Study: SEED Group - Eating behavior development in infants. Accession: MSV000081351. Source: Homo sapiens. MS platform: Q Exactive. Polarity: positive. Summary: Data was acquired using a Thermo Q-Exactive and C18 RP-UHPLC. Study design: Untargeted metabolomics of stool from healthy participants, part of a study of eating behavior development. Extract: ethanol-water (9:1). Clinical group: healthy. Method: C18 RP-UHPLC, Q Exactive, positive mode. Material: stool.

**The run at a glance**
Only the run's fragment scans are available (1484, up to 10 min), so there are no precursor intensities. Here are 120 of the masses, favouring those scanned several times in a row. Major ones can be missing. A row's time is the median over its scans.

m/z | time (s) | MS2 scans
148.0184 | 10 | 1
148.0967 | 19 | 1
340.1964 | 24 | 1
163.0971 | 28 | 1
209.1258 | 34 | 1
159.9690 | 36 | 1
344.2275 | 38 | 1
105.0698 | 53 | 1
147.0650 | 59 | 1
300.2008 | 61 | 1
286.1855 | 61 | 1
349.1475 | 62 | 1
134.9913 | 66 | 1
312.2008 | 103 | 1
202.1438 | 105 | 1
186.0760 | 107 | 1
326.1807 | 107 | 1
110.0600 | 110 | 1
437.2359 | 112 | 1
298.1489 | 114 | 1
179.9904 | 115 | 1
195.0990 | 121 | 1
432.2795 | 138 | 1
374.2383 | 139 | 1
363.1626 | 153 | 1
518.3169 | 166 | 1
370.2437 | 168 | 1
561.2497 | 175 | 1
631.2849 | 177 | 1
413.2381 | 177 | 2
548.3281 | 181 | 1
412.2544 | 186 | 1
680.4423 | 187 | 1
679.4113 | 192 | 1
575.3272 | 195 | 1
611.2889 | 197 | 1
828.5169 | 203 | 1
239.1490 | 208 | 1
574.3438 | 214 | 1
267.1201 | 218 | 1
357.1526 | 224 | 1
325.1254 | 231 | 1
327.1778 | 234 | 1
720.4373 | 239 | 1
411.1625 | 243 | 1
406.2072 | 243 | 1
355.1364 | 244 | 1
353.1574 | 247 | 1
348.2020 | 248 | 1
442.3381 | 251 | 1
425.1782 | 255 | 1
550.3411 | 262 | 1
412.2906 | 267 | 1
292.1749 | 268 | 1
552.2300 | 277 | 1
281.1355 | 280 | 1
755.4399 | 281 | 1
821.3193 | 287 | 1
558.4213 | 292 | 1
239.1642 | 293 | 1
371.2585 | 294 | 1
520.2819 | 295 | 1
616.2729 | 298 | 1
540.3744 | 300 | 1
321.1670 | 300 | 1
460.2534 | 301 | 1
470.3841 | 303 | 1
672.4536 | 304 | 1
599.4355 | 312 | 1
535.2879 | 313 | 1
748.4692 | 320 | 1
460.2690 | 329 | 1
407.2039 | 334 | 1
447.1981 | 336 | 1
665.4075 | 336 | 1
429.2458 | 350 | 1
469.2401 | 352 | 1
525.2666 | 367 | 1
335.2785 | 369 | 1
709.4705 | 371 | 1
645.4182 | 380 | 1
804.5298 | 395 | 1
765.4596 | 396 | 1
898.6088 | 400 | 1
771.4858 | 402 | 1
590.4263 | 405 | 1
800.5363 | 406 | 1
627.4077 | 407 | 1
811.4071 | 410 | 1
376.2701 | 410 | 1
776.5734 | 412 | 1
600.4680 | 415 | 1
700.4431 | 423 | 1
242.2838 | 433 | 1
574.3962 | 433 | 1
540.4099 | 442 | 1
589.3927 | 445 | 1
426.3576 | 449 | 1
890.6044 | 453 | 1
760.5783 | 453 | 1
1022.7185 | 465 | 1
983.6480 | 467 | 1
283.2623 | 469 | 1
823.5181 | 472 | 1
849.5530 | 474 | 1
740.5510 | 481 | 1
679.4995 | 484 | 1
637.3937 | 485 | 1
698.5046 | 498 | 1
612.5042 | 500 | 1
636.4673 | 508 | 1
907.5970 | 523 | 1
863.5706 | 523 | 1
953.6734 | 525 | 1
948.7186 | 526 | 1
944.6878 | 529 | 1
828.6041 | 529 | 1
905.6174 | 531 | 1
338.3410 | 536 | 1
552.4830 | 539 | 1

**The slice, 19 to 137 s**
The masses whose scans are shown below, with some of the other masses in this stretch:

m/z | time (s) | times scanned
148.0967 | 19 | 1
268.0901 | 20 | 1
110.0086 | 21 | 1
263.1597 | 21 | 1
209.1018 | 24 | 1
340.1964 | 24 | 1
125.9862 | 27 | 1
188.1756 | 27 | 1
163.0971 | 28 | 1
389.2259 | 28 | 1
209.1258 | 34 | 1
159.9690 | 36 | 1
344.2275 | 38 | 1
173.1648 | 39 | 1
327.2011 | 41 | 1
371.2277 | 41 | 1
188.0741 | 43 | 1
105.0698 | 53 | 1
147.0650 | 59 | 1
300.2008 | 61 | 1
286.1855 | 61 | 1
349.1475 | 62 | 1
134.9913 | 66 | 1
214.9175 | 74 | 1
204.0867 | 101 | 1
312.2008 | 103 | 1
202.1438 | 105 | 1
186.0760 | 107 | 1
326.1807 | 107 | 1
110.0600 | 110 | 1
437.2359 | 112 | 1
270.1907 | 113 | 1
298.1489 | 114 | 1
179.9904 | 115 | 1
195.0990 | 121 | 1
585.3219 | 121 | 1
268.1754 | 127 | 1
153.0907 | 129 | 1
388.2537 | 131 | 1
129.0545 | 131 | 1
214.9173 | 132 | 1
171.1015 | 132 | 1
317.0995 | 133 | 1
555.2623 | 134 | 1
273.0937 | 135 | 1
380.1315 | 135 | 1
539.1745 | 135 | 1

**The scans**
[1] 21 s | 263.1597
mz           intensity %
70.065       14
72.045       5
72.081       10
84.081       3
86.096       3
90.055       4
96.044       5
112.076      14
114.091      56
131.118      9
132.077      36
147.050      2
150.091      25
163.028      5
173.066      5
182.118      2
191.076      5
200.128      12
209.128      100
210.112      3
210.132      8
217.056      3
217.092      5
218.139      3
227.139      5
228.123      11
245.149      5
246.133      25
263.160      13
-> C11H23N2O5+; most likely C11H22N2O5 as [M+H]+. No structure assigned.
Peaks:
  m/z 70.065 C4H8N+
  m/z 72.045 C3H6NO+
  m/z 72.081 C4H10N+
  m/z 96.044 C5H6NO+
  m/z 112.076 C6H10NO+
  m/z 114.091 C6H12NO+
  m/z 131.118 C6H15N2O+
  m/z 150.091 C9H12NO+
  m/z 200.128 C10H18NO3+ loss of CH5NO2
  m/z 209.128 C11H17N2O2+ loss of 3 H2O
  m/z 227.139 C11H19N2O3+ loss of 2 H2O
  m/z 228.123 C11H18NO4+ loss of H2O + NH3
  m/z 245.149 C11H21N2O4+ loss of H2O
  m/z 246.133 C11H20NO5+ loss of NH3
  m/z 263.160 C11H23N2O5+ precursor
Candidates for C11H22N2O5 [M+H]+, with the chance of each:
  CC(=O)NCCCCNCC(=O)C(O)C(O)CO (in silico), p=0.14
  none of these, p=0.86

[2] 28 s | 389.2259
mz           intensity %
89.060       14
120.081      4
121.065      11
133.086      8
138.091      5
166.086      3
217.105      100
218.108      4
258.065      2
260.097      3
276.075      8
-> By mass alone: 121.065 C8H9O+, 89.060 C4H9O2+.

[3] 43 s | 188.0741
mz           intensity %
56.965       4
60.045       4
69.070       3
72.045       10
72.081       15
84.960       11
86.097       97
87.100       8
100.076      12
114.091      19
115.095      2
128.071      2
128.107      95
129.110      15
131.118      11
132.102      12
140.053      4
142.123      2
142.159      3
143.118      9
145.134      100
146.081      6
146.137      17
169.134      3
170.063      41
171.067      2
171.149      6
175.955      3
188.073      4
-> Tentative composition C8H14NO2S+. This spectrum alone may not be enough to confirm it.
Peaks:
  m/z 60.045 C2H6NO+
  m/z 72.045 C3H6NO+
  m/z 72.081 C4H10N+
  m/z 86.097 C5H12N+
  m/z 100.076 C5H10NO+ loss of C3H4OS
  m/z 114.091 C6H12NO+ loss of C2H2OS
  m/z 128.107 C7H14NO+ loss of COS
  m/z 170.063 C8H12NOS+ loss of H2O
  m/z 188.073 C8H14NO2S+ precursor

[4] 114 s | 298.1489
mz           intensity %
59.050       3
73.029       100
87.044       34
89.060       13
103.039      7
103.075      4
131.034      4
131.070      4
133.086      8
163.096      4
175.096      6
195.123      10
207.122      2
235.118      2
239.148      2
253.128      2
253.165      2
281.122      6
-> Tentative composition C11H24NO8+.
Peaks:
  m/z 73.029 C3H5O2+
  m/z 87.044 C4H7O2+
  m/z 89.060 C4H9O2+
  m/z 103.039 C4H7O3+
  m/z 131.034 C5H7O4+
  m/z 175.096 C8H15O4+
  m/z 195.123 C8H19O5+
  m/z 281.122 C11H21O8+ loss of NH3
Candidates for C11H20O8 [M+NH4]+, with the chance of each:
  O=COCCOCCOCCOCCOCC(=O)O (in silico), p=0.10
  none of these, p=0.90

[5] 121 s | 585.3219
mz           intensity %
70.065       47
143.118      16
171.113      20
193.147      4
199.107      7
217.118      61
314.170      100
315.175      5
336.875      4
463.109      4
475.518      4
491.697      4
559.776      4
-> C26H45N6O9+; most likely C26H44N6O9 as [M+H]+. No structure assigned.
Peaks:
  m/z 70.065 C4H8N+
  m/z 143.118 C7H15N2O+
  m/z 171.113 C8H15N2O2+
  m/z 199.107 C9H15N2O3+
  m/z 217.118 C9H17N2O4+
  m/z 314.170 C14H24N3O5+

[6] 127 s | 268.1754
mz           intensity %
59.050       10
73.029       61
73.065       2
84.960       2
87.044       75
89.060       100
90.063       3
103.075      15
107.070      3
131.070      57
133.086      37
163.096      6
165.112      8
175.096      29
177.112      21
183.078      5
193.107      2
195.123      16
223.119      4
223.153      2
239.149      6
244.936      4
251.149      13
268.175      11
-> C11H26NO6+; most likely C11H22O6 as [M+NH4]+. No structure assigned.
Peaks:
  m/z 59.050 C3H7O+
  m/z 73.029 C3H5O2+
  m/z 87.044 C4H7O2+
  m/z 89.060 C4H9O2+
  m/z 103.075 C5H11O2+
  m/z 131.070 C6H11O3+
  m/z 163.096 C7H15O4+
  m/z 165.112 C7H17O4+
  m/z 175.096 C8H15O4+
  m/z 177.112 C8H17O4+ loss of C3H9NO2
  m/z 195.123 C8H19O5+ loss of C3H7NO
  m/z 239.149 C10H23O6+ loss of CH3N
  m/z 251.149 C11H23O6+ loss of NH3
  m/z 268.175 C11H26NO6+ precursor
Candidates for C11H22O6 [M+NH4]+, with the chance of each:
  COCCOCCOCCOCCOCC=O, p=0.21
  methyl 3-[2-[2-(2-methoxyethoxy)ethoxy]ethoxy]propanoate, COCCOCCOCCOCCC(=O)OC, p=0.14
  none of these, p=0.65

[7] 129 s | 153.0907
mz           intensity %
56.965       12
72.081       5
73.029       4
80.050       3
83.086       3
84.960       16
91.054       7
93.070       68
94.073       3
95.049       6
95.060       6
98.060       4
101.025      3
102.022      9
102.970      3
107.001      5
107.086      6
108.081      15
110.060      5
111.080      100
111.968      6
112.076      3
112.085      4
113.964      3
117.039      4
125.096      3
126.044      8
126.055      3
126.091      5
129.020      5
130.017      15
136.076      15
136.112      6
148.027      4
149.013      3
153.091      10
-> Ion formula C9H13O2+; adduct and structure open.
Peaks:
  m/z 73.029 C3H5O2+ loss of C6H8
  m/z 91.054 C7H7+ loss of C2H6O2
  m/z 93.070 C7H9+ loss of C2H4O2
  m/z 95.049 C6H7O+ loss of C3H6O
  m/z 107.086 C8H11+ loss of CH2O2
  m/z 111.080 C7H11O+ loss of C2H2O
  m/z 153.091 C9H13O2+ precursor

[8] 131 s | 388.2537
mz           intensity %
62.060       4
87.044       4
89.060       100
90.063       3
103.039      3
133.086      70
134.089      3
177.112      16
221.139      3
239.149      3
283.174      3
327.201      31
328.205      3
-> [M+NH4]+ of C16H34O9, probably Octaethylene glycol, OCCOCCOCCOCCOCCOCCOCCOCCO.
Peaks:
  m/z 87.044 C4H7O2+
  m/z 89.060 C4H9O2+ (piece *CCOCCO)
  m/z 177.112 C8H17O4+ (piece *CCOCCOCCOCCO)
  m/z 327.201 C14H31O8+ (piece *OCCOCCOCCOCCOCCOCCOCCO)
Candidates for C16H34O9 [M+NH4]+, with the chance of each:
  Octaethylene glycol, OCCOCCOCCOCCOCCOCCOCCOCCO, p=0.88
  none of these, p=0.12

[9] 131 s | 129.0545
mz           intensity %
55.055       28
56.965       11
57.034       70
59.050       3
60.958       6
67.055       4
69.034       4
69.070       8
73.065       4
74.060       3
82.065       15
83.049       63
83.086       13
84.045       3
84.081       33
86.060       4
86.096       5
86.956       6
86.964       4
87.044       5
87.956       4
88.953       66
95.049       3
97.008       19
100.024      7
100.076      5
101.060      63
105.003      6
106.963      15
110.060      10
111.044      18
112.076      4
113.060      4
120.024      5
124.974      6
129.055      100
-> Precursor loses H2O to 111.044, CO to 101.060, CH2O2 to 83.049, C2H2O3 to 55.055. By mass alone: 113.060 C6H9O2+, 111.044 C6H7O2+, 101.060 C5H9O2+, 87.044 C4H7O2+, 83.049 C5H7O+, 73.065 C4H9O+, 69.070 C5H9+, 69.034 C4H5O+, 67.055 C5H7+, 57.034 C3H5O+, 55.055 C4H7+.

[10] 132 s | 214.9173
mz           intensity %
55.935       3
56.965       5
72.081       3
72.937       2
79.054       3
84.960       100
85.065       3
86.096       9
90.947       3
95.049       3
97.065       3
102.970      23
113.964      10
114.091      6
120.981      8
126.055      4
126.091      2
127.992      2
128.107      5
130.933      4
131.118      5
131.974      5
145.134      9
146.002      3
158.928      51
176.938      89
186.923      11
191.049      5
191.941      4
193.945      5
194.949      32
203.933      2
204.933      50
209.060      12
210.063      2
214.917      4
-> Likely inorganic or metal-containing ion.

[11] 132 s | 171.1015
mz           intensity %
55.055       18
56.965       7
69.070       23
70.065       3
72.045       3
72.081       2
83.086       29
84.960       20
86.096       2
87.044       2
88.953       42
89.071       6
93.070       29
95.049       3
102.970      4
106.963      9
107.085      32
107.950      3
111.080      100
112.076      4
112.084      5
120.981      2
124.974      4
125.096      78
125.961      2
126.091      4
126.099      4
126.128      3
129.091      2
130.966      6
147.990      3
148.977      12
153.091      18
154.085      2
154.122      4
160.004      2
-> C9H15O3+; most likely C9H14O3 as [M+H]+. No structure assigned.
Peaks:
  m/z 55.055 C4H7+
  m/z 69.070 C5H9+
  m/z 83.086 C6H11+ loss of C3H4O3
  m/z 93.070 C7H9+ loss of C2H6O3
  m/z 107.085 C8H11+ loss of CH2O2 + H2O
  m/z 111.080 C7H11O+ loss of C2H4O2
  m/z 125.096 C8H13O+ loss of CH2O2
  m/z 153.091 C9H13O2+ loss of H2O

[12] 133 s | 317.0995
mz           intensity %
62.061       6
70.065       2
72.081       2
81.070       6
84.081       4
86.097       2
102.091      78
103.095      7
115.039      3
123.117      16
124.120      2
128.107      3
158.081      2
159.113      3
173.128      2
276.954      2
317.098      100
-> By mass alone: 123.117 C9H15+, 102.091 C5H12NO+, 84.081 C5H10N+, 81.070 C6H9+, 62.061 C2H8NO+.

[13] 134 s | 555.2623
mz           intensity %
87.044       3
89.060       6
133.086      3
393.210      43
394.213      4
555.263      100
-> C22H44NaO14+; most likely C22H44O14 as [M+Na]+. No structure assigned.
Peaks:
  m/z 87.044 C4H7O2+
  m/z 89.060 C4H9O2+
  m/z 393.210 C16H34NaO9+
  m/z 555.263 C22H44NaO14+ precursor
Candidates for C22H44O14 [M+Na]+, with the chance of each:
  OCCOCCOCCOCCOCCOCCOCCOCCOC1OC(CO)C(O)C(O)C1O (in silico), p=0.18
  none of these, p=0.82

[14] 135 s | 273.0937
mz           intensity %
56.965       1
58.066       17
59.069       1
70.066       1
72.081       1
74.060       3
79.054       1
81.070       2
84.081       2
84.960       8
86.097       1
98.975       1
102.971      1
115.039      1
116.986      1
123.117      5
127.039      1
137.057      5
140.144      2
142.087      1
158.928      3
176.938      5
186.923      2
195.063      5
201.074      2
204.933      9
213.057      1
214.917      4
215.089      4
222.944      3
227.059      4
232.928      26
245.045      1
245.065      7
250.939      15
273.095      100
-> By mass alone: 81.070 C6H9+, 58.066 C3H8N+.

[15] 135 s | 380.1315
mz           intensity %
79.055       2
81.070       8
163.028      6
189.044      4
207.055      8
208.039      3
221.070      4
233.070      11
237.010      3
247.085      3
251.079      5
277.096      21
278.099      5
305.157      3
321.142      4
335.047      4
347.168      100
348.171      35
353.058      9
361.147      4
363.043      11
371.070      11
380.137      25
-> Ion formula C13H27KNO9+; adduct and structure open. This ion alone may not settle the call.

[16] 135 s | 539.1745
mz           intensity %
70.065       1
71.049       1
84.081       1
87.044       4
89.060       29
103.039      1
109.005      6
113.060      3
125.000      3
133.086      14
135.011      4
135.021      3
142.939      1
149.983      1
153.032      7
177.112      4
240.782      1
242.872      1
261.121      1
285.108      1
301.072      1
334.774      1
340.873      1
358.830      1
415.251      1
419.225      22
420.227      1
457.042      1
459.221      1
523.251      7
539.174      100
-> By mass alone: 113.060 C6H9O2+, 89.060 C4H9O2+, 87.044 C4H7O2+. Commonly read as 89.060 (polyethylene glycol unit), though other structures fit.

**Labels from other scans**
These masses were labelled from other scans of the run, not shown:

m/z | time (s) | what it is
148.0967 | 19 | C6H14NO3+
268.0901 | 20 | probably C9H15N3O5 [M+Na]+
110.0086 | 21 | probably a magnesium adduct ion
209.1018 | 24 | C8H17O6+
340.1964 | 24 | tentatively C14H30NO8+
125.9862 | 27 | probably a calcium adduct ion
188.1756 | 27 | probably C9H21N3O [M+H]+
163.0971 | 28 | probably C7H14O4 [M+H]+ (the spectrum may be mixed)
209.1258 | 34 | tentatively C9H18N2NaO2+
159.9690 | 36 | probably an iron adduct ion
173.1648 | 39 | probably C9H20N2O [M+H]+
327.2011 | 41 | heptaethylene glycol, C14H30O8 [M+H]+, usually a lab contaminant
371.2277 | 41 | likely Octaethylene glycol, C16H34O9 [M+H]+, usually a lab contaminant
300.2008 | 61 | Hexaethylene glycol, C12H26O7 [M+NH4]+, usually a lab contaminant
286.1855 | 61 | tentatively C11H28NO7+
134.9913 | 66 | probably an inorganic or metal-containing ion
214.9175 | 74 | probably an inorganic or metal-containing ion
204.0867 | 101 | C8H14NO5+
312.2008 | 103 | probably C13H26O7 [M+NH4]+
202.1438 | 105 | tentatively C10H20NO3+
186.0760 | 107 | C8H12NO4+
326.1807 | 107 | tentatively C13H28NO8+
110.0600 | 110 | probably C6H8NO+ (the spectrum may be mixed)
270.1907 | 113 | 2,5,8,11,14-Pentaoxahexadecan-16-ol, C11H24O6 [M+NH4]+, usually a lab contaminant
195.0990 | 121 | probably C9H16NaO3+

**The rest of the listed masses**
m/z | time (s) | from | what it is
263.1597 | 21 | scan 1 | probably C11H22N2O5 [M+H]+
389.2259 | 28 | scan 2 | unknown
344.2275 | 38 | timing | probably [M+NH4]+ of the molecule that gives 327.2011 (heptaethylene glycol), usually a lab contaminant
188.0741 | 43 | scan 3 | tentatively C8H14NO2S+
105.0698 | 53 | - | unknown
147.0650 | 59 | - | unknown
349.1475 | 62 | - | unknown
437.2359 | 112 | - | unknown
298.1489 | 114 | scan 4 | tentatively C11H24NO8+
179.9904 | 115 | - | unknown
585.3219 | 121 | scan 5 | probably C26H44N6O9 [M+H]+
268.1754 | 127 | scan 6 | probably C11H22O6 [M+NH4]+
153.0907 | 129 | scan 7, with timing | probably [M+H-H2O]+ of the molecule that gives 171.1015 (C9H14O3)
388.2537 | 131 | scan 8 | likely Octaethylene glycol, C16H34O9 [M+NH4]+, usually a lab contaminant
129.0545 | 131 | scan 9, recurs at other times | unknown (perhaps background, or a peak's tail)
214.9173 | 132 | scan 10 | probably an inorganic or metal-containing ion
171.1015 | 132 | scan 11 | probably C9H14O3 [M+H]+
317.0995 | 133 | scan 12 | unknown
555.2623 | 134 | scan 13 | probably C22H44O14 [M+Na]+
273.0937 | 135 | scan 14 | unknown
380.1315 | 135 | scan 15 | probably C13H27KNO9+
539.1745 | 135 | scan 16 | unknown

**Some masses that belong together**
- At 41 s, 2 masses probably come from one molecule, heptaethylene glycol (C14H30O8), usually a lab contaminant: 327.2011 [M+H]+ and 344.2275 [M+NH4]+.
- At 132 s, 2 masses probably come from one molecule, C9H14O3: 171.1015 [M+H]+ and 153.0907 [M+H-H2O]+.